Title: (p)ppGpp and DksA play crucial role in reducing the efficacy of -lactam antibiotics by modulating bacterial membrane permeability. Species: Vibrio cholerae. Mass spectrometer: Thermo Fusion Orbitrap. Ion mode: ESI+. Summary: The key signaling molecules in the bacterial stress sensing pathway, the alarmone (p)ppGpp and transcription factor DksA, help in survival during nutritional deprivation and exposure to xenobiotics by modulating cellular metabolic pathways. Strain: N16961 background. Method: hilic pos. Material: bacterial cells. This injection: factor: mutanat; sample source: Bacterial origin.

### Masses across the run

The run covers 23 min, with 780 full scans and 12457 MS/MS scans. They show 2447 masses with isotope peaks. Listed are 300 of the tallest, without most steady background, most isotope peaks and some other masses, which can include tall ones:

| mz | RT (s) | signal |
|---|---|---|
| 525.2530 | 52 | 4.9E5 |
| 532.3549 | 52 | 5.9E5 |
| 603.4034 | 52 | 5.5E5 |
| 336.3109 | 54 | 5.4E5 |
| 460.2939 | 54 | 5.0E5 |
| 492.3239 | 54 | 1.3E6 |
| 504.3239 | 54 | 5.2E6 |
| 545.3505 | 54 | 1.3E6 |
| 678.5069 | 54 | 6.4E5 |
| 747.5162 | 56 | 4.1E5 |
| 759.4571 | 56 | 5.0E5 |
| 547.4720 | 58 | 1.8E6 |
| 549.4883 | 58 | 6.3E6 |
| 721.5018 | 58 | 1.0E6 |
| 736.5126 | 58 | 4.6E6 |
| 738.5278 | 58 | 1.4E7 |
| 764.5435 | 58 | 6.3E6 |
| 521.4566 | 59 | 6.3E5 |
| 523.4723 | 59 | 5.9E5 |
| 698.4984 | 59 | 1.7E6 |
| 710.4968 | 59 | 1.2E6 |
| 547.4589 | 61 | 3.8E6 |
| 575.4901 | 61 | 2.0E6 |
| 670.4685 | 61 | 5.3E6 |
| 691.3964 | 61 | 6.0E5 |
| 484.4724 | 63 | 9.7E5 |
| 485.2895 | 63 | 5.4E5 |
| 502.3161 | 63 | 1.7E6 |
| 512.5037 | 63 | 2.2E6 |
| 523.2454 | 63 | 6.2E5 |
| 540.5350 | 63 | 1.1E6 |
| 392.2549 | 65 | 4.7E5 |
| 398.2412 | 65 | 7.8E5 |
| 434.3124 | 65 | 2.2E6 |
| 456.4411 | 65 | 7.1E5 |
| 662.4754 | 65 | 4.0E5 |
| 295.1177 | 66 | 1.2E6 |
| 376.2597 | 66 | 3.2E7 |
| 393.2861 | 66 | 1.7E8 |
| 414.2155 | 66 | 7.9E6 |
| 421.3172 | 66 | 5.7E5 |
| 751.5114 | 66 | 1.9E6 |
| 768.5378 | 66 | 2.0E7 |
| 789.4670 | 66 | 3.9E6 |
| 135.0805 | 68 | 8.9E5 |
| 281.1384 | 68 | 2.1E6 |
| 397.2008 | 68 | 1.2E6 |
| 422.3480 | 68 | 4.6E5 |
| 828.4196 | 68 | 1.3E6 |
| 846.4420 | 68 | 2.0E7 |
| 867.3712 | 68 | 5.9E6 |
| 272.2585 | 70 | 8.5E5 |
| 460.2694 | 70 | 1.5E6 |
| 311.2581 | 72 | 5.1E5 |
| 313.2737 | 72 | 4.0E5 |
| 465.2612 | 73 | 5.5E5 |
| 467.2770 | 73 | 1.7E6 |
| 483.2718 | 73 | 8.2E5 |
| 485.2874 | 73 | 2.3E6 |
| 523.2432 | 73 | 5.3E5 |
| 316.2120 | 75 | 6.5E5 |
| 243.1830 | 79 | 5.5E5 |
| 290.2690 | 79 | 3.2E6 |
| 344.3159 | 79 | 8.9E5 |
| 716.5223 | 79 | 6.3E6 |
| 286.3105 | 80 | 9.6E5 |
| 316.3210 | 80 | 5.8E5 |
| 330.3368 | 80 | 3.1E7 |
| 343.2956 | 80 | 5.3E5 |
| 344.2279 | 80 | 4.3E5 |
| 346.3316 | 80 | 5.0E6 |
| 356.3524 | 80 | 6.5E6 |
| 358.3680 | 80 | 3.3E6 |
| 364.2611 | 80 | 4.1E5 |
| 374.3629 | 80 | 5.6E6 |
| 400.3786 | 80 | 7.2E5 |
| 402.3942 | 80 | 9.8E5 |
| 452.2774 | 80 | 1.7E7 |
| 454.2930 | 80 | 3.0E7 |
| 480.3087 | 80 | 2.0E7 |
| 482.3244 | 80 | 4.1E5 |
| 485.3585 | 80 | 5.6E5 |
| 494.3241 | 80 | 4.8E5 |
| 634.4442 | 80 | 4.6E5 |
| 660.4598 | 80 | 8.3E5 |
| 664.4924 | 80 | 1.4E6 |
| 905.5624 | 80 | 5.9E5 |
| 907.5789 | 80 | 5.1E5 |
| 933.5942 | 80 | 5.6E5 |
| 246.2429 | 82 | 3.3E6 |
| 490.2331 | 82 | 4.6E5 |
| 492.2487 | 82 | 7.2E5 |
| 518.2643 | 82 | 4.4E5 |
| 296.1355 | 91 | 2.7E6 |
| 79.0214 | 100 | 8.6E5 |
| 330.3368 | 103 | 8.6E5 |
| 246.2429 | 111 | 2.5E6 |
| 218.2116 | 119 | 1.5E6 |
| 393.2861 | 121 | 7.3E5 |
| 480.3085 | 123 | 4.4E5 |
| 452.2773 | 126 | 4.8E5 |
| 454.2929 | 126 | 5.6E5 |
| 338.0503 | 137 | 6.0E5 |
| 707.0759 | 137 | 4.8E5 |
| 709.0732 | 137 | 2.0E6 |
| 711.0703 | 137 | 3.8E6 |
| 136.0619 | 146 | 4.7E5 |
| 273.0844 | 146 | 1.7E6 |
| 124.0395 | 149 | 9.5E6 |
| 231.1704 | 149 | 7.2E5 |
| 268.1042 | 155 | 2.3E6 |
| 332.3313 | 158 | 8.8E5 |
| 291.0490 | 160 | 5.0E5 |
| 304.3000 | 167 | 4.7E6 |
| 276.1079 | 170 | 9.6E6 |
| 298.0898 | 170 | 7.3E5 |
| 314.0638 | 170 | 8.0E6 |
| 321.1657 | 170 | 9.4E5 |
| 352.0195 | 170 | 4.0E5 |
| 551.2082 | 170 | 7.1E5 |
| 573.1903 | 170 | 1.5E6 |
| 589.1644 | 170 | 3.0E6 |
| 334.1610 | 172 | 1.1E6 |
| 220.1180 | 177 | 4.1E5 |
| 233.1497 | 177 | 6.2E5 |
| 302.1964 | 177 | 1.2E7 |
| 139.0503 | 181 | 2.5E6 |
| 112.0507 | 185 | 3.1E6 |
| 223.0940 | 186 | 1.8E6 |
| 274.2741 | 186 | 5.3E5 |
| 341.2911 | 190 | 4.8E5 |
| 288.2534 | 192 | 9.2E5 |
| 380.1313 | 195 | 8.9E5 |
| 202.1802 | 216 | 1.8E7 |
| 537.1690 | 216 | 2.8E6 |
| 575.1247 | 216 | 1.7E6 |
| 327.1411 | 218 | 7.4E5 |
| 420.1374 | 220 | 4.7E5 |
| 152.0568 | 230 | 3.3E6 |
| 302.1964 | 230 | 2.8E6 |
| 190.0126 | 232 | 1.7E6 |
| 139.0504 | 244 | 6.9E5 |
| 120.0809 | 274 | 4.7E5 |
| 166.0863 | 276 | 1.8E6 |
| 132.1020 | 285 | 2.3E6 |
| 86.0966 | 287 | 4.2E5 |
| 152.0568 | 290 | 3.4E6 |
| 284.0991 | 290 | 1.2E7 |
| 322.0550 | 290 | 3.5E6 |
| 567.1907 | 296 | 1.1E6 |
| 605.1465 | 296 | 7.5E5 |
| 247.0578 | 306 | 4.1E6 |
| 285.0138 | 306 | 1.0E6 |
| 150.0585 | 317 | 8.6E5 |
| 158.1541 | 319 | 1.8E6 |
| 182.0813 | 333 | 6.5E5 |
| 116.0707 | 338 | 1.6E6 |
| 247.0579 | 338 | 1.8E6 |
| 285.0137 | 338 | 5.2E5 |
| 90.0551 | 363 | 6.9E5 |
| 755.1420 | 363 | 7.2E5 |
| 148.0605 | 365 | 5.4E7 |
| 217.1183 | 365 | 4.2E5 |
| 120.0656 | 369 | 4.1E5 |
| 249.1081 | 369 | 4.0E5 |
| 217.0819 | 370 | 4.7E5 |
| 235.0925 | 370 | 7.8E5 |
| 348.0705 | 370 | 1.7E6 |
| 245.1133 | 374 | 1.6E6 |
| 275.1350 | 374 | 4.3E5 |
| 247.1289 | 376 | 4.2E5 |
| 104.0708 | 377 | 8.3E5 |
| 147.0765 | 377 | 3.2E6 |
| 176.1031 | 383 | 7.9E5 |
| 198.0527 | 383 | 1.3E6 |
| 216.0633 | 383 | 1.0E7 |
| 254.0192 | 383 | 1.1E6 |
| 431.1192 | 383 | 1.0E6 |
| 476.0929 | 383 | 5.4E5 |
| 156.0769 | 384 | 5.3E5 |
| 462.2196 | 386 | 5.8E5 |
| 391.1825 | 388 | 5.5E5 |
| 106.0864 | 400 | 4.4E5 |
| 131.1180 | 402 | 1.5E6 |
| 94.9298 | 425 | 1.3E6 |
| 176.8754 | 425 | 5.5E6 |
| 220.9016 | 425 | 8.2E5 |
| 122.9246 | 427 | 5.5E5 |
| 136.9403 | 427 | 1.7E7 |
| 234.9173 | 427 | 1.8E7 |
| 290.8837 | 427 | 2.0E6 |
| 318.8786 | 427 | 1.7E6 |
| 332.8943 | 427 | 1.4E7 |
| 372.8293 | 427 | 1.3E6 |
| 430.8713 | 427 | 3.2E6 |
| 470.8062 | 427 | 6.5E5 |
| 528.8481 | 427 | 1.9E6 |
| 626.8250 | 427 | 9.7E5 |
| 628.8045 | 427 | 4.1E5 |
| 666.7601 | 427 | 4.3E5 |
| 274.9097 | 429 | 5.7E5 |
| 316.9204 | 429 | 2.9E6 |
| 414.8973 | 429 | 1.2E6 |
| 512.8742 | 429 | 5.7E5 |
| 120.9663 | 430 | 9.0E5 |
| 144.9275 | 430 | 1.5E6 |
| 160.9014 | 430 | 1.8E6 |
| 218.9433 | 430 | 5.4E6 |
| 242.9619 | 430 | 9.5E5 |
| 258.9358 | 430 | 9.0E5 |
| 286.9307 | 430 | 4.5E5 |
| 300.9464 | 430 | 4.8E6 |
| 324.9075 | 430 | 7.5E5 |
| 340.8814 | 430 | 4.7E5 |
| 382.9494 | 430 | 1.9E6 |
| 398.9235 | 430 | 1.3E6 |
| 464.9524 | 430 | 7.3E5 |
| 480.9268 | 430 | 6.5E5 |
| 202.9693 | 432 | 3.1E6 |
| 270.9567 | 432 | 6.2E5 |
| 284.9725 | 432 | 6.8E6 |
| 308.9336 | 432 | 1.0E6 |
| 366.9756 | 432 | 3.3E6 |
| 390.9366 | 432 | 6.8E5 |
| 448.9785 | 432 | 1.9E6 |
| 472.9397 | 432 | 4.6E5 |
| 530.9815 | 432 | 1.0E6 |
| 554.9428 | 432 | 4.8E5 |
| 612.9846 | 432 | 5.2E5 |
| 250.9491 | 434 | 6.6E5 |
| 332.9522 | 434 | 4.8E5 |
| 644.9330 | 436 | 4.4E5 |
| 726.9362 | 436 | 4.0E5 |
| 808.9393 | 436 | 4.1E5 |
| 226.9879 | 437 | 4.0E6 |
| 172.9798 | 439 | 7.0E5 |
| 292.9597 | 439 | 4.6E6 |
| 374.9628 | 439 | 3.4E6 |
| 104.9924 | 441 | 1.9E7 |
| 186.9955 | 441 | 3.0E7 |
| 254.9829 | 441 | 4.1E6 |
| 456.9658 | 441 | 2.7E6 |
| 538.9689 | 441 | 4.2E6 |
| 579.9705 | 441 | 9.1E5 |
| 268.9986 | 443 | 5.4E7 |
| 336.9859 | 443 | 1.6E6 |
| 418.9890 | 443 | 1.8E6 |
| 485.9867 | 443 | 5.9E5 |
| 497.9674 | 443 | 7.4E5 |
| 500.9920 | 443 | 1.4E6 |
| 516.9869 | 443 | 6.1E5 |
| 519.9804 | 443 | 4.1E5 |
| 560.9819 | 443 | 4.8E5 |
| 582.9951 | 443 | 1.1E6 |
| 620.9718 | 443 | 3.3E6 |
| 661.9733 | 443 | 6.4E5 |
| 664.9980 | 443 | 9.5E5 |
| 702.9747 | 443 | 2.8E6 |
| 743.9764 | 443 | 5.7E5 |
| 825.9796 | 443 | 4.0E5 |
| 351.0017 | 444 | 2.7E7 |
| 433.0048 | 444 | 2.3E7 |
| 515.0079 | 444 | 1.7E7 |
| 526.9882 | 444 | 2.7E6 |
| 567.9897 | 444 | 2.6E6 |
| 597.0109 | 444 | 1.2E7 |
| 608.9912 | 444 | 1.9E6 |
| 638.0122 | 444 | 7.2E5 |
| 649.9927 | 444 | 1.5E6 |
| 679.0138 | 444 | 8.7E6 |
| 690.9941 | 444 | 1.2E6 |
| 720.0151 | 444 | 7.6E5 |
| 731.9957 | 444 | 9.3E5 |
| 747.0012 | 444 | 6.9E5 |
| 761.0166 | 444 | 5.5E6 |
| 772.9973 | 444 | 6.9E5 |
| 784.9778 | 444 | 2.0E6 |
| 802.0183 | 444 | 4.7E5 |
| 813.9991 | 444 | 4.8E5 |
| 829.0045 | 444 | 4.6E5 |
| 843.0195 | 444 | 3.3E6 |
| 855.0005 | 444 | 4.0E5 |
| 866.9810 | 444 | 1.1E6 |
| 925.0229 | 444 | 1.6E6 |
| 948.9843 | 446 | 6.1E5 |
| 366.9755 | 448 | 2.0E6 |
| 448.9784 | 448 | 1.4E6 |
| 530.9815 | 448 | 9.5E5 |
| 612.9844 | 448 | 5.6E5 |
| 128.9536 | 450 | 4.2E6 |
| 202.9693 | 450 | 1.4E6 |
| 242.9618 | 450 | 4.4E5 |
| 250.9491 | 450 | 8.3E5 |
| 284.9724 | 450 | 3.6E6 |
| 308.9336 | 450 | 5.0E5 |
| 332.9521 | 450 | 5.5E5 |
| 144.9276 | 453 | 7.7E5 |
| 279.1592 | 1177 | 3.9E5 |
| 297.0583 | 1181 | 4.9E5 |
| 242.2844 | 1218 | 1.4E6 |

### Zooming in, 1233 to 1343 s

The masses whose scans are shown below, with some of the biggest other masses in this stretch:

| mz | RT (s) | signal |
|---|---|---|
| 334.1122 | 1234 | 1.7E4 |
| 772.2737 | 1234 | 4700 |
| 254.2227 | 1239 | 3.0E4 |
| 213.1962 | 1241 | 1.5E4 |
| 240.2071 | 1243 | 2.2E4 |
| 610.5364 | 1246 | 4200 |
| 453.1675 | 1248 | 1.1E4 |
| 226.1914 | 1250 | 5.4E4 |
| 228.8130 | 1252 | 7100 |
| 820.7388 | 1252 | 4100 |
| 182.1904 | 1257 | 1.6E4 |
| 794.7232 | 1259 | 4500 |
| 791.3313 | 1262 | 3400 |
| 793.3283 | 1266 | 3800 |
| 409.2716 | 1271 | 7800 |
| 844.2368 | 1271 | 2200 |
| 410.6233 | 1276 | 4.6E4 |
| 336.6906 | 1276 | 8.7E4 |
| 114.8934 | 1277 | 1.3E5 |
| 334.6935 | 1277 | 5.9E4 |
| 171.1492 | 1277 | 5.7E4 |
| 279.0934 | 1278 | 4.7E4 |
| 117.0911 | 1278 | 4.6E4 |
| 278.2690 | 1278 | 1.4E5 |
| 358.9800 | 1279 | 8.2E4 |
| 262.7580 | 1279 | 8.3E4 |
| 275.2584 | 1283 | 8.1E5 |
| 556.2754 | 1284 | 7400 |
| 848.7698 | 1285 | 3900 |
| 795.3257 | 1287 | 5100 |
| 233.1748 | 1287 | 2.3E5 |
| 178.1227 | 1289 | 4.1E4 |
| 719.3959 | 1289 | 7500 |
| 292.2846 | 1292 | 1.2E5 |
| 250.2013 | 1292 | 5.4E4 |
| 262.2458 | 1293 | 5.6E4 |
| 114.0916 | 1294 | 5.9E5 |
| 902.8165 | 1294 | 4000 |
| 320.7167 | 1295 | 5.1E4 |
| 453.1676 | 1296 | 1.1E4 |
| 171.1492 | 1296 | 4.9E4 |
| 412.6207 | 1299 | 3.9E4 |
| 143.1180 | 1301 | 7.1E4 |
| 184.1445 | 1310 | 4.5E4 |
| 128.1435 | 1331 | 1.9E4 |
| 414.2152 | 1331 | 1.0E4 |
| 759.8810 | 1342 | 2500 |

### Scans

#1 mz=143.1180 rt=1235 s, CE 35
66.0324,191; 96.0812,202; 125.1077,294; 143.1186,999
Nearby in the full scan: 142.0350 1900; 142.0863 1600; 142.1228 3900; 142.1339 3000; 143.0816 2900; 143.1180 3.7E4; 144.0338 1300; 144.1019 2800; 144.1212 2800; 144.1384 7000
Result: Composition C7H15N2O+; not identified further. (p = 0.99).
Fragment ions: 143.1186 C7H15N2O+ precursor | 125.1077 C7H13N2+ | 96.0812 C6H10N+
Chance of each structure for C7H14N2O [M+H]+: OCC12CNCC1CNC2 (15%) | OC1CNC2CNCC2C1 (in silico) (7%) | OCC1NCC2CNCC21 (3%) | CC1(O)CNC12CCNC2 (in silico) (3%) | not listed (72%)

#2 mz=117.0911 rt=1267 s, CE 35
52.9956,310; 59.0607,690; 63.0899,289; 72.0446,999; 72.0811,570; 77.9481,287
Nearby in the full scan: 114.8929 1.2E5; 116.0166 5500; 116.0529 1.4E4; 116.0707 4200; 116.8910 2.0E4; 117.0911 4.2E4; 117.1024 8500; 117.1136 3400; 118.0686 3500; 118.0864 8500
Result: Tentative composition C6H13O2+. Some main peaks are unassigned, so the spectrum may be mixed.

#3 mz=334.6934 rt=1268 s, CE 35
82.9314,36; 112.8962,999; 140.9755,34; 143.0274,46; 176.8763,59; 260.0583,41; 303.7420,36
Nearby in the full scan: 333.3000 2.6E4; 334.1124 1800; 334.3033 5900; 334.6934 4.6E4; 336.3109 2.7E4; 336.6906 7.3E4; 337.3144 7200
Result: Likely inorganic or metal-containing ion. (p = 0.65)

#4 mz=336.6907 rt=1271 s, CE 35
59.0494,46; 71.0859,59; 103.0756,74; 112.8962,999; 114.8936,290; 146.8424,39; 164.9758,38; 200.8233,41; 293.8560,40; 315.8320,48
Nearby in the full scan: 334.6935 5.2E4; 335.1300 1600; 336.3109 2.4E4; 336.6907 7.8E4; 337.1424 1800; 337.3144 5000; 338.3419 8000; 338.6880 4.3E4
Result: Likely inorganic or metal-containing ion. (p = 0.80)

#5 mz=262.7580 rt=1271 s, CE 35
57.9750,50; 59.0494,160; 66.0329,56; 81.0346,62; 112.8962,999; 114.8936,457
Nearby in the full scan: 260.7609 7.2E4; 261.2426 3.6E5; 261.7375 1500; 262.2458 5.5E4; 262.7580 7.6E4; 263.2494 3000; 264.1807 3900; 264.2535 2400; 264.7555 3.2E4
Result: Likely inorganic or metal-containing ion. This scan alone may not settle the call. (p = 0.78)

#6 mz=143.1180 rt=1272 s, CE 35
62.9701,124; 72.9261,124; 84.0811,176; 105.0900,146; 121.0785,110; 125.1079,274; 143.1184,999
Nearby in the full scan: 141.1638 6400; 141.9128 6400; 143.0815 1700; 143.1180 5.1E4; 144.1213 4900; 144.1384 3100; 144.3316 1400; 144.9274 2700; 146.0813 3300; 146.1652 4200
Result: Composition C7H15N2O+; not identified further.

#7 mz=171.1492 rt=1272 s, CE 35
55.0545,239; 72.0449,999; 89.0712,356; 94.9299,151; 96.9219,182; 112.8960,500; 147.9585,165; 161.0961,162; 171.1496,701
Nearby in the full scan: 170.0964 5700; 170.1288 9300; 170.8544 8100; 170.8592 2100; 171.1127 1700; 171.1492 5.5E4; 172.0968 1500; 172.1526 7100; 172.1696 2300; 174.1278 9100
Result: Tentatively 3-Cyclohexyl-1,1-dimethylurea, CN(C)C(=O)NC1CCCCC1 (C9H18N2O, [M+H]+). (p = 0.59).
Fragment ions: 171.1496 C9H19N2O+ precursor | 89.0712 C3H9N2O+ | 72.0449 C3H6NO+ | 55.0545 C4H7+
Chance of each structure for C9H18N2O [M+H]+: 3-Cyclohexyl-1,1-dimethylurea, CN(C)C(=O)NC1CCCCC1 (59%) | N,N,4,4,6-pentamethyl-5,6-dihydro-1,3-oxazin-2-amine, CC1CC(C)(C)N=C(N(C)C)O1 (5%) | not listed (36%)

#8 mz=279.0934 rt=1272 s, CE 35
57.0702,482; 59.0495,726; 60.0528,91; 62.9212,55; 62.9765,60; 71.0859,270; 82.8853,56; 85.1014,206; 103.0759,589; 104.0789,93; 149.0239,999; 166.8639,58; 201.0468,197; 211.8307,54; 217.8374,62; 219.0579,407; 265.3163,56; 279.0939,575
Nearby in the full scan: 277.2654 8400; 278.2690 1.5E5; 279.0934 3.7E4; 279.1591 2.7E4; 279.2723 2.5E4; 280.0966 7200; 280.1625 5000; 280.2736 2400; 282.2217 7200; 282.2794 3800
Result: Tentative composition C18H16OP+. The spectrum may be mixed.

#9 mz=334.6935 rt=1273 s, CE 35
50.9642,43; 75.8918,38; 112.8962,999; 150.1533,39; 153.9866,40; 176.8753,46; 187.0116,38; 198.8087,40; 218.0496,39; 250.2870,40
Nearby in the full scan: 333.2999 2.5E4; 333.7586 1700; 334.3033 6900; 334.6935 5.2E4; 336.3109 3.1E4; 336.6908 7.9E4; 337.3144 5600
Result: Likely inorganic or metal-containing ion. This scan alone may not settle the call. (p = 0.78)

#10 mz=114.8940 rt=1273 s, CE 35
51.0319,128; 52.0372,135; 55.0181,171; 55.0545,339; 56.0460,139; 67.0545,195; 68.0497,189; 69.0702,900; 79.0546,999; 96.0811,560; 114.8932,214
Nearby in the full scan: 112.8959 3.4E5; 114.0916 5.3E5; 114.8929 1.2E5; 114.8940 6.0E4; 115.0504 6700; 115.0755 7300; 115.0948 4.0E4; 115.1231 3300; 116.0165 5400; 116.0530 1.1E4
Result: Not annotated. The spectrum may be mixed.

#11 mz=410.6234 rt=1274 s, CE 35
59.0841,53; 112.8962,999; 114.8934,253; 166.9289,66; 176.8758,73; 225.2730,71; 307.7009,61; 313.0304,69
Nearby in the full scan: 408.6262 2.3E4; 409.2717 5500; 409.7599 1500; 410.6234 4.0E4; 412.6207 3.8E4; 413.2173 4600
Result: Likely inorganic or metal-containing ion. This scan alone may not settle the call. (p = 0.78)

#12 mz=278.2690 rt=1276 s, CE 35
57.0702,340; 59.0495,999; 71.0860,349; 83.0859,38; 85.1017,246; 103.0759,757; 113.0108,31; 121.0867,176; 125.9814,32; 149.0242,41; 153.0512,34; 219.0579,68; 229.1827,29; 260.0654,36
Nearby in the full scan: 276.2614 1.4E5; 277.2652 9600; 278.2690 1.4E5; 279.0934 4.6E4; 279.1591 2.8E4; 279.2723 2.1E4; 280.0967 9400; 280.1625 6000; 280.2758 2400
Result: [M+NH4]+ of C15H32O3; a weak lead is 1-[2-(2-methoxyethoxy)ethoxy]decane, CCCCCCCCCCOCCOCCOC or something close to it. (p = 0.52). Likely class: Organooxygen compounds.
Fragment ions: 121.0867 C5H13O3+ | 103.0759 C5H11O2+ | 85.1017 C6H13+ | 71.0860 C5H11+ | 59.0495 C3H7O+ | 57.0702 C4H9+

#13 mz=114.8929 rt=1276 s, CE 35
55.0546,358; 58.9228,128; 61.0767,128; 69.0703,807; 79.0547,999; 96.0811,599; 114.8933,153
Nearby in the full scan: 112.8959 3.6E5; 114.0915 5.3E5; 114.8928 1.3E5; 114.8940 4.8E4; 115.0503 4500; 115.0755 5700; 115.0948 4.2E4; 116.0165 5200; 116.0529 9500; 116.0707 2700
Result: Unassigned.

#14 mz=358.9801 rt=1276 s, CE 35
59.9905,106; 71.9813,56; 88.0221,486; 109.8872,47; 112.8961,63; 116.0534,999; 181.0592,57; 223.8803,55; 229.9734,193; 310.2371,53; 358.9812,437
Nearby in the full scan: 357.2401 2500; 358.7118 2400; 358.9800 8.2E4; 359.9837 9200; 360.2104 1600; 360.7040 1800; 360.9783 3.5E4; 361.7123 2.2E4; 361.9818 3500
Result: Likely aluminium adduct ion: AlC15H8O7S+. (p = 0.62)

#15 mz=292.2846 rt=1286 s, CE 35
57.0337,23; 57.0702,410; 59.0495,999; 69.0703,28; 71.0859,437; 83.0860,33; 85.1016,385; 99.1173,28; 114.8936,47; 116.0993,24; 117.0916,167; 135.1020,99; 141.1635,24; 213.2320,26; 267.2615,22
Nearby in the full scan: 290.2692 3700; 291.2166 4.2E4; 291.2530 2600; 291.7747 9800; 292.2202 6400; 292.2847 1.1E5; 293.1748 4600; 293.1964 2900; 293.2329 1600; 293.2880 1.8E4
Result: C16H38NO3+; most likely C16H34O3 as [M+NH4]+. No structure assigned. (p = 0.95).
Fragment ions: 135.1020 C6H15O3+ | 117.0916 C6H13O2+ | 85.1016 C6H13+ | 71.0859 C5H11+ | 59.0495 C3H7O+ | 57.0702 C4H9+

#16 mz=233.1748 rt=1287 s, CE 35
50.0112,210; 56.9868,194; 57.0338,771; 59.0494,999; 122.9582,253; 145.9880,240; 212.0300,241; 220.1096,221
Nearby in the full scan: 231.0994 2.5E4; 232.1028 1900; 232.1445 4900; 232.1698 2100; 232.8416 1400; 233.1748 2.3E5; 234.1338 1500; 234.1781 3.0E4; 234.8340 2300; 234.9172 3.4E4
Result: Composition C12H25O4+; not identified further. (p = 0.91).
Fragment ions: 59.0494 C3H7O+ | 57.0338 C3H5O+
Chance of each structure: Tetrapropylene glycol, CC(O)COC(C)COC(C)COC(C)CO as [M+H-H2O]+ (14%) | 2-[2-(2-prop-1-enoxypropoxy)propoxy]propan-1-ol, CC=COC(C)COC(C)COC(C)CO as [M+H]+ (5%) | not listed (81%)

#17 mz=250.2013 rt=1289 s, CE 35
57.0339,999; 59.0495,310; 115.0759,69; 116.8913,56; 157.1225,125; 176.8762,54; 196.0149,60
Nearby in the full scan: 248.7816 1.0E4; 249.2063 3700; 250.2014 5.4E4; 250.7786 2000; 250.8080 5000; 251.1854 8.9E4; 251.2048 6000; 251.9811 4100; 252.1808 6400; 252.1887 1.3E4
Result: Tentative composition C12H28NO4+. (p = 0.67).
Fragment ions: 157.1225 C9H17O2+ | 115.0759 C6H11O2+ | 59.0495 C3H7O+ | 57.0339 C3H5O+

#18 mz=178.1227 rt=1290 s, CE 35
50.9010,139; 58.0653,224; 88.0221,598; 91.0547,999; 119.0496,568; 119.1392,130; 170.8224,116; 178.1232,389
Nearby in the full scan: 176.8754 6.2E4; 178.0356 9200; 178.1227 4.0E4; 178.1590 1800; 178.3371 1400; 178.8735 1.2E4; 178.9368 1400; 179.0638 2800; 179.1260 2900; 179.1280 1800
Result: Composition C11H16NO+; not identified further. (p = 1.00).
Fragment ions: 178.1232 C11H16NO+ precursor | 119.0496 C8H7O+ | 91.0547 C7H7+ | 58.0653 C3H8N+
Chance of each structure for C11H16NO [M]+: trimethyl(phenacyl)azanium, C[N+](C)(C)CC(=O)c1ccccc1 (52%) | not listed (48%)

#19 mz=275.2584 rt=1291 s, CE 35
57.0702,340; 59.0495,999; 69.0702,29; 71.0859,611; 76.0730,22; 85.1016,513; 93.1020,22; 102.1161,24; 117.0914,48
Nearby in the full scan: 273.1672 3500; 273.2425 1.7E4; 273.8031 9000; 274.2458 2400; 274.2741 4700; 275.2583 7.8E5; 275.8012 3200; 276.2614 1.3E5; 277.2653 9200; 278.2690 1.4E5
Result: C16H35O3+; most likely C16H34O3 as [M+H]+. No structure assigned. (p = 0.99).
Fragment ions: 117.0914 C6H13O2+ | 85.1016 C6H13+ | 71.0859 C5H11+ | 59.0495 C3H7O+ | 57.0702 C4H9+
Chance of each structure for C16H34O3 [M+H]+: 1-(1-decoxypropan-2-yloxy)propan-2-ol, CCCCCCCCCCOCC(C)OCC(C)O (11%) | CC(C)CCCC(C)CCOCC(C)OCC(C)O (in silico) (8%) | not listed (81%)

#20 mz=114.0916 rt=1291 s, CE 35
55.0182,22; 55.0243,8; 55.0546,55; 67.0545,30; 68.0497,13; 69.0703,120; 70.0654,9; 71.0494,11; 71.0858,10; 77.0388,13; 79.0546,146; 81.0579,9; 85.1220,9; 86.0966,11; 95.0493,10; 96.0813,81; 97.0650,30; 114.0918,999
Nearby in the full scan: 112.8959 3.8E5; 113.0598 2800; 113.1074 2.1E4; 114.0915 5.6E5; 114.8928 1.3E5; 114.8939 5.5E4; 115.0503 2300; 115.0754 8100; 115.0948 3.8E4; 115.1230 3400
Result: Composition C6H12NO+; not identified further. (p = 1.00).
Fragment ions: 114.0918 C6H12NO+ precursor | 97.0650 C6H9O+ | 96.0813 C6H10N+ | 86.0966 C5H12N+ | 79.0546 C6H7+ | 71.0858 C5H11+ | 71.0494 C4H7O+ | 70.0654 C4H8N+ | 69.0703 C5H9+ | 68.0497 C4H6N+ | 67.0545 C5H7+ | 55.0546 C4H7+ | 55.0182 C3H3O+

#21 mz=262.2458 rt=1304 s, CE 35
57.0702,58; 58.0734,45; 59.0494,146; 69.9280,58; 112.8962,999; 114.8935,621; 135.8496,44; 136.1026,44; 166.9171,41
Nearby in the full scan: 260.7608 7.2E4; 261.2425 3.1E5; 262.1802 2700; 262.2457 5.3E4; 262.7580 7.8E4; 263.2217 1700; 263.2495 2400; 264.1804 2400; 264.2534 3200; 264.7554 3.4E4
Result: Composition C15H33O3+; not identified further. The selected precursor is its M+1 isotope peak. The spectrum may be mixed.

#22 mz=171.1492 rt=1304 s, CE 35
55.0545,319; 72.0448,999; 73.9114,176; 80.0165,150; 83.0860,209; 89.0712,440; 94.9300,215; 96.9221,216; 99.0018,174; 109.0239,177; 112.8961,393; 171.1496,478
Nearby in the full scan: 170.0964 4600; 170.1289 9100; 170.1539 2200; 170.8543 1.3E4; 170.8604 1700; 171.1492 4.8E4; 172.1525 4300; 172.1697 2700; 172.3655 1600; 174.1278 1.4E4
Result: Tentatively 3-Cyclohexyl-1,1-dimethylurea, CN(C)C(=O)NC1CCCCC1 (C9H18N2O, [M+H]+). This scan alone may not settle the call. (p = 0.51).
Fragment ions: 171.1496 C9H19N2O+ precursor | 89.0712 C3H9N2O+ | 83.0860 C6H11+ | 72.0448 C3H6NO+ | 55.0545 C4H7+
Chance of each structure for C9H18N2O [M+H]+: 3-Cyclohexyl-1,1-dimethylurea, CN(C)C(=O)NC1CCCCC1 (51%) | not listed (49%)

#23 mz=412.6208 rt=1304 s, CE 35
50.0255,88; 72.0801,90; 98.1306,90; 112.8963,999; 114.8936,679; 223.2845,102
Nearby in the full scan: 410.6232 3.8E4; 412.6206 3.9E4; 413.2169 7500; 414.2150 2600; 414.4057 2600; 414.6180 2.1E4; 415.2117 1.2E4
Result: Likely inorganic or metal-containing ion. This scan alone may not settle the call. (p = 0.78)

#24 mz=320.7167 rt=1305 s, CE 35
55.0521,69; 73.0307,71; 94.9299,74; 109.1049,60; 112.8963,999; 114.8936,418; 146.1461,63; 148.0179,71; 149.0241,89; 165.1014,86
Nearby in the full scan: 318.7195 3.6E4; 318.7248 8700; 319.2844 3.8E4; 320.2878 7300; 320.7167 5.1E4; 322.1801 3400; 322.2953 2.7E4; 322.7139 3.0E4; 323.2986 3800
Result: Likely inorganic or metal-containing ion. This scan alone may not settle the call. (p = 0.78)

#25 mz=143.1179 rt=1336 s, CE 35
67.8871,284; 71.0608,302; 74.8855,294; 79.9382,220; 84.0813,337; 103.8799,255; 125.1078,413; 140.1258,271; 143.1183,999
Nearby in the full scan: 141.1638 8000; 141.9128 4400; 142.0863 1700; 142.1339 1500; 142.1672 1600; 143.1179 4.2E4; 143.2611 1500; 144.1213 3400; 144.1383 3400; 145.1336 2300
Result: Composition C7H15N2O+; not identified further.

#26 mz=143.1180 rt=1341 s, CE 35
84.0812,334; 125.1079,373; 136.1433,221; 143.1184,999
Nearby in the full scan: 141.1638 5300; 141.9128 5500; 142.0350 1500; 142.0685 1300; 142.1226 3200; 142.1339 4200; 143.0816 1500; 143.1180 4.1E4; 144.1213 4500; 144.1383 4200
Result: C7H15N2O+; most likely C7H14N2O as [M+H]+. No structure assigned. (p = 0.76).
Fragment ions: 143.1184 C7H15N2O+ precursor | 125.1079 C7H13N2+ | 84.0812 C5H10N+

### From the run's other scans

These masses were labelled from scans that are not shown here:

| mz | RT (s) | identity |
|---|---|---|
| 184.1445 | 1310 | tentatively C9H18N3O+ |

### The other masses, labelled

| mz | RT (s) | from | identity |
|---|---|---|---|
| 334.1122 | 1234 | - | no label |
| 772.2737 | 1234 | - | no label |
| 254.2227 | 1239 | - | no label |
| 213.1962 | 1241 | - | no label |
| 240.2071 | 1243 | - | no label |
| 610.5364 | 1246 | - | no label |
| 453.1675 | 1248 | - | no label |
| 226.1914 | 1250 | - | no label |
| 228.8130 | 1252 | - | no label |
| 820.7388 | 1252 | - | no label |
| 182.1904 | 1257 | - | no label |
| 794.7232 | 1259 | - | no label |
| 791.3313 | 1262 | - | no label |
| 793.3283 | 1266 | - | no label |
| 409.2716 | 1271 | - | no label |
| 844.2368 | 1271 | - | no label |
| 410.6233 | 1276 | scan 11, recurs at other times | probably an inorganic or metal-containing ion (perhaps background, or a peak's tail) |
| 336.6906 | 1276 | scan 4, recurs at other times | probably an inorganic or metal-containing ion (perhaps background, or a peak's tail) |
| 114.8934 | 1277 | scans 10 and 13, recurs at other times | no label (perhaps background, or a peak's tail) |
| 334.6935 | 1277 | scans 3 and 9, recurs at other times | probably an inorganic or metal-containing ion (perhaps background, or a peak's tail) |
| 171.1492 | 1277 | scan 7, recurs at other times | tentatively 3-Cyclohexyl-1,1-dimethylurea, C9H18N2O [M+H]+ (perhaps background, or a peak's tail) |
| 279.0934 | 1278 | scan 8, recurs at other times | tentatively C18H16OP+ (the spectrum may be mixed) (perhaps background, or a peak's tail) |
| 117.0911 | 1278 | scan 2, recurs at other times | tentatively C6H13O2+ (the spectrum may be mixed) (perhaps background, or a peak's tail) |
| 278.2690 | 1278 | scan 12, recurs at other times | tentatively 1-[2-(2-methoxyethoxy)ethoxy]decane or an isomer, C15H32O3 [M+NH4]+, usually a lab contaminant (perhaps background, or a peak's tail) |
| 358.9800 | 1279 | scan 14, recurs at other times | probably an aluminium adduct ion (perhaps background, or a peak's tail) |
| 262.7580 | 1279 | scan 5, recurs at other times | probably an inorganic or metal-containing ion (perhaps background, or a peak's tail) |
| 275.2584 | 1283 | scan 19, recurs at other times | probably C16H34O3 [M+H]+ (perhaps background, or a peak's tail) |
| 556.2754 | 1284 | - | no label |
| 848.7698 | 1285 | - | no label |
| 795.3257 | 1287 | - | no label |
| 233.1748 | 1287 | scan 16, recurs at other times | C12H25O4+ (perhaps background, or a peak's tail) |
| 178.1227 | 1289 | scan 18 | C11H16NO+ |
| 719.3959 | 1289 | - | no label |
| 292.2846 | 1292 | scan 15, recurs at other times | probably C16H34O3 [M+NH4]+ (perhaps background, or a peak's tail) |
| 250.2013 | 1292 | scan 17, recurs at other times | tentatively C12H28NO4+ (perhaps background, or a peak's tail) |
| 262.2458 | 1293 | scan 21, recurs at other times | perhaps an isotope peak of C15H33O3+ (perhaps background, or a peak's tail) |
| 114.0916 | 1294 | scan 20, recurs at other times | C6H12NO+ (perhaps background, or a peak's tail) |
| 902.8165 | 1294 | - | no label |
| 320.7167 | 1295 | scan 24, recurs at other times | probably an inorganic or metal-containing ion (perhaps background, or a peak's tail) |
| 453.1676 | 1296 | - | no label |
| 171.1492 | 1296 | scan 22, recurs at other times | tentatively 3-Cyclohexyl-1,1-dimethylurea, C9H18N2O [M+H]+ (perhaps background, or a peak's tail) |
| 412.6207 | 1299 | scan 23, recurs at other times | probably an inorganic or metal-containing ion (perhaps background, or a peak's tail) |
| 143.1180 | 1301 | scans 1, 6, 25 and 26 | probably C7H14N2O [M+H]+ |
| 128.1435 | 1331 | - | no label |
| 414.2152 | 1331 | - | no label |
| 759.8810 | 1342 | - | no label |